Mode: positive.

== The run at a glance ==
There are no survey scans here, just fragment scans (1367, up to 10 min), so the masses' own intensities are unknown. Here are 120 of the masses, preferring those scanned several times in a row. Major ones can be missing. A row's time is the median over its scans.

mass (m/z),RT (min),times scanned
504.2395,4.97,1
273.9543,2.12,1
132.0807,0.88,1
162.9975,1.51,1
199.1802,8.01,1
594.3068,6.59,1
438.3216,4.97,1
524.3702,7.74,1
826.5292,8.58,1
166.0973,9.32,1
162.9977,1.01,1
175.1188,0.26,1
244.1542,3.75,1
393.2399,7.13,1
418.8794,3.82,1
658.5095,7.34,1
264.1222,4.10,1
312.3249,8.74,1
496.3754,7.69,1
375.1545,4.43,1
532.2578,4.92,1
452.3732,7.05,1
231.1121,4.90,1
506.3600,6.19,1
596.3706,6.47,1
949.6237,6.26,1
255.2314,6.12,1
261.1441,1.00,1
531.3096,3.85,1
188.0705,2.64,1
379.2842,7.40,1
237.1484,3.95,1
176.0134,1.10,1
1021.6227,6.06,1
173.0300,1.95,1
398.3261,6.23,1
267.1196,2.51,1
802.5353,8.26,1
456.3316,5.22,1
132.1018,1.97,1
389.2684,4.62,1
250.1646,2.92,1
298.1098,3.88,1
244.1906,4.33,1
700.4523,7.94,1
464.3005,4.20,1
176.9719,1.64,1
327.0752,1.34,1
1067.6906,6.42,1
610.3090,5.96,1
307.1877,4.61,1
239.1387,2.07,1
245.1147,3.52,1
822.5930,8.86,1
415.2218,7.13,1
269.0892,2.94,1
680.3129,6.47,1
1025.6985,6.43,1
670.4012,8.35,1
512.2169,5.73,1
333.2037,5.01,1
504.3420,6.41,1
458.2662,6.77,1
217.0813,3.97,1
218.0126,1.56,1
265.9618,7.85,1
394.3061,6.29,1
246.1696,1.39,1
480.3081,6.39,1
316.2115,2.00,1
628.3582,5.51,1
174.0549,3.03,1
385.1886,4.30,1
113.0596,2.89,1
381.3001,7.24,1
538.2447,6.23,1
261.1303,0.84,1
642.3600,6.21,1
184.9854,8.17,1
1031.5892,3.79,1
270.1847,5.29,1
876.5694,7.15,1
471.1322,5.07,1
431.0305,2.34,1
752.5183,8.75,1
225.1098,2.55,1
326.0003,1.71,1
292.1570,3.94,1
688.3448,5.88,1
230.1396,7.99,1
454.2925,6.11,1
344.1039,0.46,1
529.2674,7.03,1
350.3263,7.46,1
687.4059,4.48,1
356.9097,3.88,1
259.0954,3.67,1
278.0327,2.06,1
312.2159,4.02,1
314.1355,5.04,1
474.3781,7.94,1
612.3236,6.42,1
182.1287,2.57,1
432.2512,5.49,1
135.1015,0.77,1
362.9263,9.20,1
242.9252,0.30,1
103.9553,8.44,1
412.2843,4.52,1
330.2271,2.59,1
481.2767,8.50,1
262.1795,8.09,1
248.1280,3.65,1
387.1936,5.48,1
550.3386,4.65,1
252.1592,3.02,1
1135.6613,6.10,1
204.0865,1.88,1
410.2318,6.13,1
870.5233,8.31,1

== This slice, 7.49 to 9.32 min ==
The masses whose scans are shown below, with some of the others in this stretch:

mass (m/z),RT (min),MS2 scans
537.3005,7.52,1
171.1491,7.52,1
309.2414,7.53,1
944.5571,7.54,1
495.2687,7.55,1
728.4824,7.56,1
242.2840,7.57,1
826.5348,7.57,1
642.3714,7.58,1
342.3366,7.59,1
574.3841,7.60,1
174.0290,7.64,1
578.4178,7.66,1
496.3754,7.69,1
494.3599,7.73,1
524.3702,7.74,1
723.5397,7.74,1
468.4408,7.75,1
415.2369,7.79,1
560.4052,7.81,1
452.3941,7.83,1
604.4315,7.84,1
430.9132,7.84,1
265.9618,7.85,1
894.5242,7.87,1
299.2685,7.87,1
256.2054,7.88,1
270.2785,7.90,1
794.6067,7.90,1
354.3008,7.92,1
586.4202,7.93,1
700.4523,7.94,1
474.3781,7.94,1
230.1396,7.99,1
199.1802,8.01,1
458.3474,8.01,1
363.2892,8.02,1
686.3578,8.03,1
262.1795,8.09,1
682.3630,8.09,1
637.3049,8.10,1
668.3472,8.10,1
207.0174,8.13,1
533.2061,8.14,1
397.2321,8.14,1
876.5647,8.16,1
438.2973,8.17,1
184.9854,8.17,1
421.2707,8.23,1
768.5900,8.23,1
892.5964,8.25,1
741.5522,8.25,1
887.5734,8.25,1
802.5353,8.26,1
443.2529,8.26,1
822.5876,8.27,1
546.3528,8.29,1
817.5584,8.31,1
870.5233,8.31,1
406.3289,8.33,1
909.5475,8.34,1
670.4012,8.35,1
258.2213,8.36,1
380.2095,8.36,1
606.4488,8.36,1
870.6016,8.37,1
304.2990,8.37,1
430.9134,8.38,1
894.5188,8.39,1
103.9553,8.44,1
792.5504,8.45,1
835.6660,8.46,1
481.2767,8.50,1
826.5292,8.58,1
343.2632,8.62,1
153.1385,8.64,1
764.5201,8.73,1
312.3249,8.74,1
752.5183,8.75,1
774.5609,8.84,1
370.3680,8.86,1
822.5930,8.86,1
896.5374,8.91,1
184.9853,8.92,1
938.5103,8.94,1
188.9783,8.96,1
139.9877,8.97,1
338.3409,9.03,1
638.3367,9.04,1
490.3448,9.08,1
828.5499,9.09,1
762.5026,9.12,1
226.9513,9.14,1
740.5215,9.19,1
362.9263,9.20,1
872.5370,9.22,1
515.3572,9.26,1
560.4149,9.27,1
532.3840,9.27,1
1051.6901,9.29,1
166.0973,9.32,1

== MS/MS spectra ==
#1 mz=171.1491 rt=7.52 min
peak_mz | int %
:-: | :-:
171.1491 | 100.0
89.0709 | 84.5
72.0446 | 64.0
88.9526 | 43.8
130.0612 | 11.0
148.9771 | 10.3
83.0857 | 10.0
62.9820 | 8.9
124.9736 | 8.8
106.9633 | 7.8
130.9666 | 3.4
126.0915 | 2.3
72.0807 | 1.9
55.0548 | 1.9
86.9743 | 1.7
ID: [M+H]+ of C9H18N2O, probably 3-Cyclohexyl-1,1-dimethylurea, CN(C)C(=O)NC1CCCCC1. Estimated probability 0.74.
Structure candidates for C9H18N2O [M+H]+, most likely first:
  3-Cyclohexyl-1,1-dimethylurea, CN(C)C(=O)NC1CCCCC1: 0.74
  not listed: 0.26

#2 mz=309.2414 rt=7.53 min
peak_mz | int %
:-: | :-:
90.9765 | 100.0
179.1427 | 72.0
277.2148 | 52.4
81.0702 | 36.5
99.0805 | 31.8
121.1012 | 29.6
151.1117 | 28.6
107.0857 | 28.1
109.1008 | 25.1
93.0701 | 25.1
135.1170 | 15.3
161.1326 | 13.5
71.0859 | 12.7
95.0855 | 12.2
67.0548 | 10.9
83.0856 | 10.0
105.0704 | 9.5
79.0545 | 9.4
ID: Precursor loses CH4O to 277.2148. Peaks explained: 179.1427 C12H19O+, 121.1012 C9H13+, 99.0805 C6H11O+, 81.0702 C6H9+. Composition C19H33O3+; not identified further. Estimated probability 0.99.

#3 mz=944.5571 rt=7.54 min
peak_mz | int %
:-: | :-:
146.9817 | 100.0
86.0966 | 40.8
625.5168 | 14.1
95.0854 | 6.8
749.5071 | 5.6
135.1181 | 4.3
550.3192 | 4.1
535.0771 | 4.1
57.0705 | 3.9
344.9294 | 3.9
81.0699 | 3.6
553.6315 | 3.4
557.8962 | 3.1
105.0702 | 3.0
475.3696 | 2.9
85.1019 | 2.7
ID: Fragments with one fitting formula: 95.0854 C7H11+, 86.0966 C5H12N+.

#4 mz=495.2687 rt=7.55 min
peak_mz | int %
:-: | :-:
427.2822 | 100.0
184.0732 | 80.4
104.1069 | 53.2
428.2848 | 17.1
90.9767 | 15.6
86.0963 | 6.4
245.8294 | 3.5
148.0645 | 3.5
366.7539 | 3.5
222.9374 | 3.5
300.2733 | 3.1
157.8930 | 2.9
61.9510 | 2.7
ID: Fragments with one fitting formula: 104.1069 C5H14NO+, 86.0963 C5H12N+.

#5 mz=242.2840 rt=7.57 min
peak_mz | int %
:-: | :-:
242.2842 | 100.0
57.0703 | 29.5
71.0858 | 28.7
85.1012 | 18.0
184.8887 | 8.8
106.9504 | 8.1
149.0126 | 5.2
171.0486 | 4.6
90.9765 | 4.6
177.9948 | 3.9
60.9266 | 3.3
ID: Composition C16H36N+; not identified further. Estimated probability 0.97. Likely class: Organonitrogen compounds. A better scan would help confirm this.

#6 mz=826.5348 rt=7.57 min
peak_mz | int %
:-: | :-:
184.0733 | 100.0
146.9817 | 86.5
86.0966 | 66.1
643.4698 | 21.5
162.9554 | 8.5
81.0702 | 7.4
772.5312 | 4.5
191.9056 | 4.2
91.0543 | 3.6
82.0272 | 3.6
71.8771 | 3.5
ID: Tentative composition C46H78NNaO8P+. Estimated probability 0.82. Likely class: Glycerophospholipids. A better scan would help confirm this.

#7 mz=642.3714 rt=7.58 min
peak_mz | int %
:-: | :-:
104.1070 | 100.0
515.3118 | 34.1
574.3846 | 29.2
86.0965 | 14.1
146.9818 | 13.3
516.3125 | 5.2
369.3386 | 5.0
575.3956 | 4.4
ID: Fragments with one fitting formula: 104.1070 C5H14NO+, 86.0965 C5H12N+.

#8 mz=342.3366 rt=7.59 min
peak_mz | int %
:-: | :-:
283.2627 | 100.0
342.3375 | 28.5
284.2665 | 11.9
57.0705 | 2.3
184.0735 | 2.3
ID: Precursor loses C3H9N to 283.2627. Tentatively hexadecanoylcholine, CCCCCCCCCCCCCCCC(=O)OCC[N+](C)(C)C or a related isomer (C21H44NO2, [M]+). Estimated probability 0.67. Likely class: Organonitrogen compounds.

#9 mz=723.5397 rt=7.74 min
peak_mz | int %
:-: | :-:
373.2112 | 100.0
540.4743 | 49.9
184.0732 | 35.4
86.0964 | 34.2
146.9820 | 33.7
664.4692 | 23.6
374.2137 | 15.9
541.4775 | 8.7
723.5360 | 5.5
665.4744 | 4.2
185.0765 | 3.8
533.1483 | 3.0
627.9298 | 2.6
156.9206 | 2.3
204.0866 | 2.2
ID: Likely formula C39H77N2O6P ([M+Na]+, ion C39H77N2NaO6P+). Estimated probability 0.91. Likely class: Sphingolipids.

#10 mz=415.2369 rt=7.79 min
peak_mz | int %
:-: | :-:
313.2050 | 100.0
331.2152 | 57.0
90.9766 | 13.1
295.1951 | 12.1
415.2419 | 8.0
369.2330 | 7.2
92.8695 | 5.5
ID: Formula candidates: C18H41O6P2+, score 0.31; C19H35N4O4S+, score 0.24.

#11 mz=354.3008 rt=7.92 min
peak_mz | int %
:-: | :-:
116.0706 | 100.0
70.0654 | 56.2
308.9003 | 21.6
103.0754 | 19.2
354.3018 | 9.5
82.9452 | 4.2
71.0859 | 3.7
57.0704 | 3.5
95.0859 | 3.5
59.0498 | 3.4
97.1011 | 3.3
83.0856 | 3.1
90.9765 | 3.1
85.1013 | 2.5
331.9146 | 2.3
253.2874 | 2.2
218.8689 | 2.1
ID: Assigned ions: 116.0706 C5H10NO2+, 103.0754 C5H11O2+, 70.0654 C4H8N+. Composition C21H40NO3+; not identified further. Estimated probability 1.00. Likely class: Carboxylic acids and derivatives.

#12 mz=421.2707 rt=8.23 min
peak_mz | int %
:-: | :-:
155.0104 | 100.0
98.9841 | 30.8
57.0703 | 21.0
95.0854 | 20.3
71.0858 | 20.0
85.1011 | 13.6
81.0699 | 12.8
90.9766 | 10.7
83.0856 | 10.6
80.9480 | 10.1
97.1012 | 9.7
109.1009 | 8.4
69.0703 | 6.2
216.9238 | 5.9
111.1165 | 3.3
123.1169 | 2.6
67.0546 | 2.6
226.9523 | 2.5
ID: Tentative composition C21H42O6P+. Estimated probability 0.74.
Structure candidates for C21H41O6P [M+H]+, most likely first:
  CPA(18:0/0:0), CCCCCCCCCCCCCCCCCC(=O)OCC1COP(=O)(O)O1: 0.41
  not listed: 0.59

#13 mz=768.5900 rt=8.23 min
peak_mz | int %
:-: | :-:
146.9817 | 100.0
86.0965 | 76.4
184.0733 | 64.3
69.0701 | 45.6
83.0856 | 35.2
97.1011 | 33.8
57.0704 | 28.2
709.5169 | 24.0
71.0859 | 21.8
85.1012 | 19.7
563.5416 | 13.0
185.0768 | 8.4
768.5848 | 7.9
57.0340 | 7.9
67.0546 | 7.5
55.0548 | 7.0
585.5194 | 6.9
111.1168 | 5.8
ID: Precursor loses C3H9N to 709.5169. Assigned product ions: 146.9817 C2H5NaO4P+, 86.0965 C5H12N+. Tentative composition C42H84NNaO7P+. Estimated probability 0.85. Likely class: Glycerophospholipids.

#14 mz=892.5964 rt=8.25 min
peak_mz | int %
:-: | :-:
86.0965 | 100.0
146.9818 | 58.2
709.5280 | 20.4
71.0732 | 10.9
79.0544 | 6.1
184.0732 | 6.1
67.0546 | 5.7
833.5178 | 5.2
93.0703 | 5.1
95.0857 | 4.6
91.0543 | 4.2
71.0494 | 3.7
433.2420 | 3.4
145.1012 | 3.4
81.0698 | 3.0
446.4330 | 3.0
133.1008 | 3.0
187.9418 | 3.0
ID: Fragments with one fitting formula: 93.0703 C7H9+, 86.0965 C5H12N+, 79.0544 C6H7+, 67.0546 C5H7+.

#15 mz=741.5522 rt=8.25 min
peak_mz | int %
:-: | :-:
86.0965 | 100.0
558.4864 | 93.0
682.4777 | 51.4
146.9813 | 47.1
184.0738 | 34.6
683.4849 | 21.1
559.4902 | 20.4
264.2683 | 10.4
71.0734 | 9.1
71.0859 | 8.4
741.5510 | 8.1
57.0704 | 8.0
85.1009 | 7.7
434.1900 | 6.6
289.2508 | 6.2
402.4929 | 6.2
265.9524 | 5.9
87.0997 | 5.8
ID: Likely formula C39H79N2O7P ([M+Na]+, ion C39H79N2NaO7P+). Estimated probability 0.94. Likely class: Sphingolipids.

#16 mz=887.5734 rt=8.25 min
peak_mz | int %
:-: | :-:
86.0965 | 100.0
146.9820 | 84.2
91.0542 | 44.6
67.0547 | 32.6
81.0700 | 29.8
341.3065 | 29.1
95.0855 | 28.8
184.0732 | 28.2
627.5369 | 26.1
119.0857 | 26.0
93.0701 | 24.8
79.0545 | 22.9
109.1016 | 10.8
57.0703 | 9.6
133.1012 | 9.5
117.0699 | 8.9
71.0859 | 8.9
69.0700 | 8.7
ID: Tentative composition C46H84N2O12P+. Another ion of the same compound would help confirm this. Estimated probability 0.61.

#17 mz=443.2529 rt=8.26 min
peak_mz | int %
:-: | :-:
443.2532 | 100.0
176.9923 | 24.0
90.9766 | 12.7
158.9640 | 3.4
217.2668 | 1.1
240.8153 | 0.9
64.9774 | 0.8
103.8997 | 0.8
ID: Tentative composition C21H41NaO6P+. A better scan would help confirm this. Estimated probability 0.74.

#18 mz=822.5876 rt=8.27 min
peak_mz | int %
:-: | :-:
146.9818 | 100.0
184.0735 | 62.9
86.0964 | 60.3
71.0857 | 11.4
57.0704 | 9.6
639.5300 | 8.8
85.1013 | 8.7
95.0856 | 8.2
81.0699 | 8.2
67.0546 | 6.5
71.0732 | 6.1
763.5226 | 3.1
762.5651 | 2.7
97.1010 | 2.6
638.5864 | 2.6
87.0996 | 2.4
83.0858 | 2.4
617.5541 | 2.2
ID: Fragments with one fitting formula: 95.0856 C7H11+, 86.0964 C5H12N+, 85.1013 C6H13+, 71.0857 C5H11+, 57.0704 C4H9+.

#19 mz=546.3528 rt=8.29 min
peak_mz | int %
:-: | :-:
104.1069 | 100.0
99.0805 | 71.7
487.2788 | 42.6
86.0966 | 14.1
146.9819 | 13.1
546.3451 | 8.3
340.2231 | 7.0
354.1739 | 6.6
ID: Precursor loses C3H9N to 487.2788. Tentatively the lipid LPC 18:0 (C26H54NO7P, [M+Na]+). Estimated probability 0.59.

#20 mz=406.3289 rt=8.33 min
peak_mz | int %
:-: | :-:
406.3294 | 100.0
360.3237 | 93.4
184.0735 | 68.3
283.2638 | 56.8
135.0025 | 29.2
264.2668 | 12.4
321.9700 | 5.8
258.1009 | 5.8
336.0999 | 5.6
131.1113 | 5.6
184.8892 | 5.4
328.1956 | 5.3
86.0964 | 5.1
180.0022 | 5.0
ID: Precursor loses CH2O2 to 360.3237. Fragments with one fitting formula: 86.0964 C5H12N+. Formula candidates: C23H45NNaO3+, score 0.10.

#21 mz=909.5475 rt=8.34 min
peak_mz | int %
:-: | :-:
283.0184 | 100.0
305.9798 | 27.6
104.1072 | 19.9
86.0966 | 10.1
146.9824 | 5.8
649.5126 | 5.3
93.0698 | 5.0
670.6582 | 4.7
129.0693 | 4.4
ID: Fragments with one fitting formula: 104.1072 C5H14NO+, 93.0698 C7H9+, 86.0966 C5H12N+.

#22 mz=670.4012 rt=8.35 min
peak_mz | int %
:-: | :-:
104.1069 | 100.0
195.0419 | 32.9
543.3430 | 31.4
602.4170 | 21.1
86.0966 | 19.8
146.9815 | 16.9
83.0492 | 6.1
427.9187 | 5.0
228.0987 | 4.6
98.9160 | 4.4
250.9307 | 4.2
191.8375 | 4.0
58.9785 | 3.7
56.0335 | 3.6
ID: Fragments with one fitting formula: 104.1069 C5H14NO+, 86.0966 C5H12N+, 83.0492 C5H7O+.

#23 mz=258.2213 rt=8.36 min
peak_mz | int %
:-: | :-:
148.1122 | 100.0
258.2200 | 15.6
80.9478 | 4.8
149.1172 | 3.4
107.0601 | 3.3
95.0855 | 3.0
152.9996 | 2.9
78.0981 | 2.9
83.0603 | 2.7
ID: Tentative composition C18H28N+. Estimated probability 0.84.

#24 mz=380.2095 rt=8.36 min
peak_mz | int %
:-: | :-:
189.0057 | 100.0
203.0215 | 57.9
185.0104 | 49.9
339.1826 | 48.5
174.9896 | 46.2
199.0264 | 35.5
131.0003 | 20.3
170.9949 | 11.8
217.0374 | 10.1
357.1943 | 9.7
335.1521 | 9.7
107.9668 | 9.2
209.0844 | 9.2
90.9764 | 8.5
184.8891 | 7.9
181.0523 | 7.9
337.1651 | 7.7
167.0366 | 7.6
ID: Likely metal adduct ion. Estimated probability 0.57.

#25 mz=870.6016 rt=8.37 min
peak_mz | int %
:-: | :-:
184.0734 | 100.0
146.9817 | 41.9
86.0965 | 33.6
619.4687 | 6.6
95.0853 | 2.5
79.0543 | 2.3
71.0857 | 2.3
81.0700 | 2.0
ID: Assigned ions: 146.9817 C2H5NaO4P+, 86.0965 C5H12N+. Tentative composition C49H86NNaO8P+. Estimated probability 0.83.

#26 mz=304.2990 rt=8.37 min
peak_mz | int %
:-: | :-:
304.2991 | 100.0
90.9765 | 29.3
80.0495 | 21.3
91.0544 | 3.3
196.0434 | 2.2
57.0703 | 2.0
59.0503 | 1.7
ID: Fragment formulas: 91.0544 C7H7+, 80.0495 C5H6N+, 57.0703 C4H9+. Cetylpyridinium, CCCCCCCCCCCCCCCC[n+]1ccccc1 or a close isomer (C21H38N, [M]+).

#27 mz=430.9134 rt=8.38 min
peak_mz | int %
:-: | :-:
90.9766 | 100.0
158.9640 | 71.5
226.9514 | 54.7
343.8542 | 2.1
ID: Likely salt cluster ion. Estimated probability 0.84.

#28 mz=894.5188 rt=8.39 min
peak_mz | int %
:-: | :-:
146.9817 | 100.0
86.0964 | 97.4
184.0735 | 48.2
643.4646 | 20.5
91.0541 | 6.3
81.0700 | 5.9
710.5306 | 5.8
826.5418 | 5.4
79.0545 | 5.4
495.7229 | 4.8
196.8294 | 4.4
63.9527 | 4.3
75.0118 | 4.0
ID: Fragments with one fitting formula: 91.0541 C7H7+, 86.0964 C5H12N+, 81.0700 C6H9+, 79.0545 C6H7+.

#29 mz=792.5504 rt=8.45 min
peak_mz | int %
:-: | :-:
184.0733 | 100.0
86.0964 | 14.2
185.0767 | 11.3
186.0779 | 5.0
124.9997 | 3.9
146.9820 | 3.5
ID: Tentative composition C45H79NO8P+.

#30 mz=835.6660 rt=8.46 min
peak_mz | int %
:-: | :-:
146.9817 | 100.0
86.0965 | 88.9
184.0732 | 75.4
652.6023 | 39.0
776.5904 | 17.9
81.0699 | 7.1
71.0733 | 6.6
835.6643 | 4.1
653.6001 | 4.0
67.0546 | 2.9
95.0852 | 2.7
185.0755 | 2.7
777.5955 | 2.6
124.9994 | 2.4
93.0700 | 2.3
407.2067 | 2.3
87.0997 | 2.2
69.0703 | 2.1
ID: Assigned product ions: 776.5904 C44H84NNaO6P+, 146.9817 C2H5NaO4P+, 86.0965 C5H12N+, 81.0699 C6H9+. Likely formula C47H93N2O6P ([M+Na]+, ion C47H93N2NaO6P+). Estimated probability 0.90. Likely class: Sphingolipids.

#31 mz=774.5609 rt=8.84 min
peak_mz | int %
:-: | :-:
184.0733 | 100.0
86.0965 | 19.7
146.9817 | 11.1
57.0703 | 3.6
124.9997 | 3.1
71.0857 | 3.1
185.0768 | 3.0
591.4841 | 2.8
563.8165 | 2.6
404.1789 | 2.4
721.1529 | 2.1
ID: Peaks explained: 184.0733 C5H15NO4P+, 86.0965 C5H12N+. Composition C42H81NO9P+; not identified further. Estimated probability 0.95. Likely class: Glycerophospholipids.

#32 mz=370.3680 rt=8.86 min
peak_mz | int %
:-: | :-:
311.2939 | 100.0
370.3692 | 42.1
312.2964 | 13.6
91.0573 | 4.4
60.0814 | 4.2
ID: Peaks explained: 311.2939 C20H39O2+, 60.0814 C3H10N+. Composition C23H48NO2+; not identified further. Estimated probability 0.98.

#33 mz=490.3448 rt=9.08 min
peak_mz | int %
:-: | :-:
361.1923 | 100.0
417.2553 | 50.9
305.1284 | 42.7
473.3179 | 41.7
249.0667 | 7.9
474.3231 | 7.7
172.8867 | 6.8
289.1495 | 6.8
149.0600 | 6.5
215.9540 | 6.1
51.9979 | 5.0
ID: Precursor loses NH3 to 473.3179. Fragment formulas: 473.3179 C29H46O3P+, 417.2553 C25H38O3P+, 361.1923 C21H30O3P+, 249.0667 C13H14O3P+. Tentative composition C29H49NO3P+. Estimated probability 0.78. Likely class: Benzene and substituted derivatives.

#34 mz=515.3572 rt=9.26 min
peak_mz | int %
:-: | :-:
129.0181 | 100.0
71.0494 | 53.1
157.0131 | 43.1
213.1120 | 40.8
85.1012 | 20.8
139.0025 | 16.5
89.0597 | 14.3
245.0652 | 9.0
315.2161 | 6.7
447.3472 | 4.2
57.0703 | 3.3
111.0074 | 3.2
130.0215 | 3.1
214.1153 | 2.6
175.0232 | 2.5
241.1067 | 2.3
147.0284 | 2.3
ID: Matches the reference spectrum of Butyryl trihexyl citrate. Formula C28H50O8, ion [M+H]+, structure O=C(CCC)OC(CC(=O)OCCCCCC)(CC(=O)OCCCCCC)C(=O)OCCCCCC.

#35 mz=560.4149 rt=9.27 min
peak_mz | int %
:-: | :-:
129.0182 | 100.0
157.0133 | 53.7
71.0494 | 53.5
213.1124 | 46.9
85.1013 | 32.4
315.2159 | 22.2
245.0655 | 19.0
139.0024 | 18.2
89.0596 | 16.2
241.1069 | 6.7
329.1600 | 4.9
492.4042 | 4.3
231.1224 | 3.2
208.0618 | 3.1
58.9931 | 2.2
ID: Fragments: 157.0133 C6H5O5+, 129.0182 C5H5O4+. Likely formula C30H54O8 ([M+NH4]+, ion C30H58NO8+). Estimated probability 0.94.
Structure candidates for C30H54O8 [M+NH4]+, most likely first:
  CCCCCCCCOC(=O)CC(CC(=O)OCCCCCC)(OC(=O)CCC)C(=O)OCCCCCC (in silico): 0.13
  CCCCCCCCOC(=O)C(CC(=O)OCCCCCC)(CC(=O)OCCCCCC)OC(=O)CCC (in silico): 0.04
  not listed: 0.83

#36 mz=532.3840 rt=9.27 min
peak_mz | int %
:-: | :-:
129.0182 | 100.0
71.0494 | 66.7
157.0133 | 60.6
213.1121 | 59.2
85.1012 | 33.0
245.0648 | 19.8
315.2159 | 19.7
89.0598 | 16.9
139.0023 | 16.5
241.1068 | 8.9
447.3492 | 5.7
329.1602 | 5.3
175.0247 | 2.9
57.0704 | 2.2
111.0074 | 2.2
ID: Elutes with scan 34, and the two masses fit one molecule, C28H50O8, as [M+H]+ there and [M+NH4]+ here. [M+NH4]+ of C28H50O8; best candidate, uncertain: Butyryl trihexyl citrate, CCCCCCOC(=O)CC(CC(=O)OCCCCCC)(OC(=O)CCC)C(=O)OCCCCCC. Estimated probability 0.69. Likely class: Carboxylic acids and derivatives.
Structure candidates for C28H50O8 [M+NH4]+, most likely first:
  Butyryl trihexyl citrate, CCCCCCOC(=O)CC(CC(=O)OCCCCCC)(OC(=O)CCC)C(=O)OCCCCCC: 0.69
  CCCCCCOC(=O)CC(O)(CC(=O)OCC(CCCC)C(=O)CCC)C(=O)OCCCCCC: 0.06
  CCCCCCOC(=O)CC(CC(=O)OC(=O)CCC)(OCCCCCC)C(=O)OCCCCCC: 0.03
  not listed: 0.22

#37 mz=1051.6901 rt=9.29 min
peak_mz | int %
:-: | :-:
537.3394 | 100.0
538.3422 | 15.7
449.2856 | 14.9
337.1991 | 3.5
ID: Elutes with scan 34, and together they fit one molecule, C28H50O8, as [M+H]+ there and [2M+Na]+ here. That would make the ion C56H100NaO16+.

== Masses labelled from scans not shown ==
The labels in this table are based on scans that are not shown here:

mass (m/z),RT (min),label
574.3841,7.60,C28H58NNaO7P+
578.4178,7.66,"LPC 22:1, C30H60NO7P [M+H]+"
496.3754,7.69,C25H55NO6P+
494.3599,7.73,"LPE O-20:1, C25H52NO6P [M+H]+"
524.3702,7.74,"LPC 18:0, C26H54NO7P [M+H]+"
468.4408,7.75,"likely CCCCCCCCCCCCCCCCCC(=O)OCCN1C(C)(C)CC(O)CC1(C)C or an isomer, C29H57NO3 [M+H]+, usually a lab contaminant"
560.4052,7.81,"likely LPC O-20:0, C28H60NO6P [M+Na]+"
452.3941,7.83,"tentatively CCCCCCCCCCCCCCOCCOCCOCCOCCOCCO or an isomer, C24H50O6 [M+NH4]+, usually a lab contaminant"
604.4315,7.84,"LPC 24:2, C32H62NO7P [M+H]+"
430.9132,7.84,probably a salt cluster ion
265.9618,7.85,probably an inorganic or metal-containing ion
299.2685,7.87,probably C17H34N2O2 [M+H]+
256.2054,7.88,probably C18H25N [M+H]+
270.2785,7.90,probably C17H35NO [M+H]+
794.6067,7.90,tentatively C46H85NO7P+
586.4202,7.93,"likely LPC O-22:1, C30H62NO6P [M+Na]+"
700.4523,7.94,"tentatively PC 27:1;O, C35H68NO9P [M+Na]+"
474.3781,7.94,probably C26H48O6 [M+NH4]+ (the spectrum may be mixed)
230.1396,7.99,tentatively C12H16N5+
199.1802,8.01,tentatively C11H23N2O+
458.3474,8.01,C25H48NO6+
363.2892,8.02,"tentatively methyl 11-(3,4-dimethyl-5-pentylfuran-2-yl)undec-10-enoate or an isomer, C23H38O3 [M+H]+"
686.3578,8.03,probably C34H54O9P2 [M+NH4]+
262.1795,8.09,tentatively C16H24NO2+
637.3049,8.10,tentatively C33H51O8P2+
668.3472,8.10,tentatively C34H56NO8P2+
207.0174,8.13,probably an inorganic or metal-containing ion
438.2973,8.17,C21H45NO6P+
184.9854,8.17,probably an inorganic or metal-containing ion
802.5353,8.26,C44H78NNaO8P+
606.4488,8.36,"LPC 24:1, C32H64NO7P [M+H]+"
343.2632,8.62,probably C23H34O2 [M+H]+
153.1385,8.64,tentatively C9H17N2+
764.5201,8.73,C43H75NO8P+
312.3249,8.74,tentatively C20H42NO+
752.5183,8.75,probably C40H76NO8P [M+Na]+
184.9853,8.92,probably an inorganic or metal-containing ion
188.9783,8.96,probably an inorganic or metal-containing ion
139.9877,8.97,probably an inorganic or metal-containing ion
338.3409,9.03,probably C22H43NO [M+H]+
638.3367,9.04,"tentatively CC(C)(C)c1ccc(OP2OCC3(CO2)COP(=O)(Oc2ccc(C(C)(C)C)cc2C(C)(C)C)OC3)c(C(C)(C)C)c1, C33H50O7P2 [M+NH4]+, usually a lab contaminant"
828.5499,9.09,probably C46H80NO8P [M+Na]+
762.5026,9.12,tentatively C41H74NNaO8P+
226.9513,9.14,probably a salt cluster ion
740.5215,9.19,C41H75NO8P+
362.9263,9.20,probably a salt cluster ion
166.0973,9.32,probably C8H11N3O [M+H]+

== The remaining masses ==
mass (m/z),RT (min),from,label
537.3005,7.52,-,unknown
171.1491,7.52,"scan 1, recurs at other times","likely 3-Cyclohexyl-1,1-dimethylurea, C9H18N2O [M+H]+ (perhaps background, or a peak's tail)"
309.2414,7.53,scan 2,C19H33O3+
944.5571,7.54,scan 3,unknown
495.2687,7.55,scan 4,unknown
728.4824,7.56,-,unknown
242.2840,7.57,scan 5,probably C16H36N+
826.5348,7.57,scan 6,tentatively C46H78NNaO8P+
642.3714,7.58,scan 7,unknown
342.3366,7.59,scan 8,"tentatively hexadecanoylcholine or an isomer, C21H44NO2 [M]+"
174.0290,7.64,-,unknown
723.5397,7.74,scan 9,probably C39H77N2O6P [M+Na]+
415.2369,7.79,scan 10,unknown
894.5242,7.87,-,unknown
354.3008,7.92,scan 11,C21H40NO3+
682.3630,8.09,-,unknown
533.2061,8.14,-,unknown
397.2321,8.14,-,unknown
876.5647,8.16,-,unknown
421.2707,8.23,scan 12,tentatively C21H42O6P+
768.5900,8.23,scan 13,tentatively C42H84NNaO7P+
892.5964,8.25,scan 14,unknown
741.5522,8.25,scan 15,probably C39H79N2O7P [M+Na]+
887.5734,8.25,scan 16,tentatively C46H84N2O12P+
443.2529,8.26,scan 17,tentatively C21H41NaO6P+
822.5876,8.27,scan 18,unknown
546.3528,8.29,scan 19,"tentatively LPC 18:0, C26H54NO7P [M+Na]+"
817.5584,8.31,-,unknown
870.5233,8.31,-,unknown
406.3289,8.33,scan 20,unknown
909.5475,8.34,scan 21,unknown
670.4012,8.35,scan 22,unknown
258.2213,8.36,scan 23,tentatively C18H28N+
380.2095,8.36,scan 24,probably a metal adduct ion
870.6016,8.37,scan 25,tentatively C49H86NNaO8P+
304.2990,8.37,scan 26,"likely Cetylpyridinium or an isomer, C21H38N [M]+, usually a lab contaminant"
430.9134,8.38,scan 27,probably a salt cluster ion
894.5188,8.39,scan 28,unknown
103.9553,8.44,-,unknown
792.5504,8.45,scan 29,tentatively C45H79NO8P+
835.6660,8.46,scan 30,probably C47H93N2O6P [M+Na]+
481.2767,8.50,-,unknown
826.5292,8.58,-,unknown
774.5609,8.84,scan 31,C42H81NO9P+
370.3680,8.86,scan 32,C23H48NO2+
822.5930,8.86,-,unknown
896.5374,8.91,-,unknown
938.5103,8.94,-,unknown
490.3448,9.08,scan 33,tentatively C29H49NO3P+
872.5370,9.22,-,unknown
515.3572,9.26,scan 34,"putatively Butyryl trihexyl citrate, C28H50O8 [M+H]+, usually a lab contaminant"
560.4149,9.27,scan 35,probably C30H54O8 [M+NH4]+
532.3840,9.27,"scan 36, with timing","probably [M+NH4]+ of the molecule that gives 515.3572 (putatively Butyryl trihexyl citrate), usually a lab contaminant"
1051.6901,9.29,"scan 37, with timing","probably [2M+Na]+ of the molecule that gives 515.3572 (putatively Butyryl trihexyl citrate), usually a lab contaminant"

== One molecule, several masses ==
- At 9.26 min, 3 masses probably come from one molecule, putatively Butyryl trihexyl citrate (C28H50O8), usually a lab contaminant: 515.3572 [M+H]+, 532.3840 [M+NH4]+ and 1051.6901 [2M+Na]+.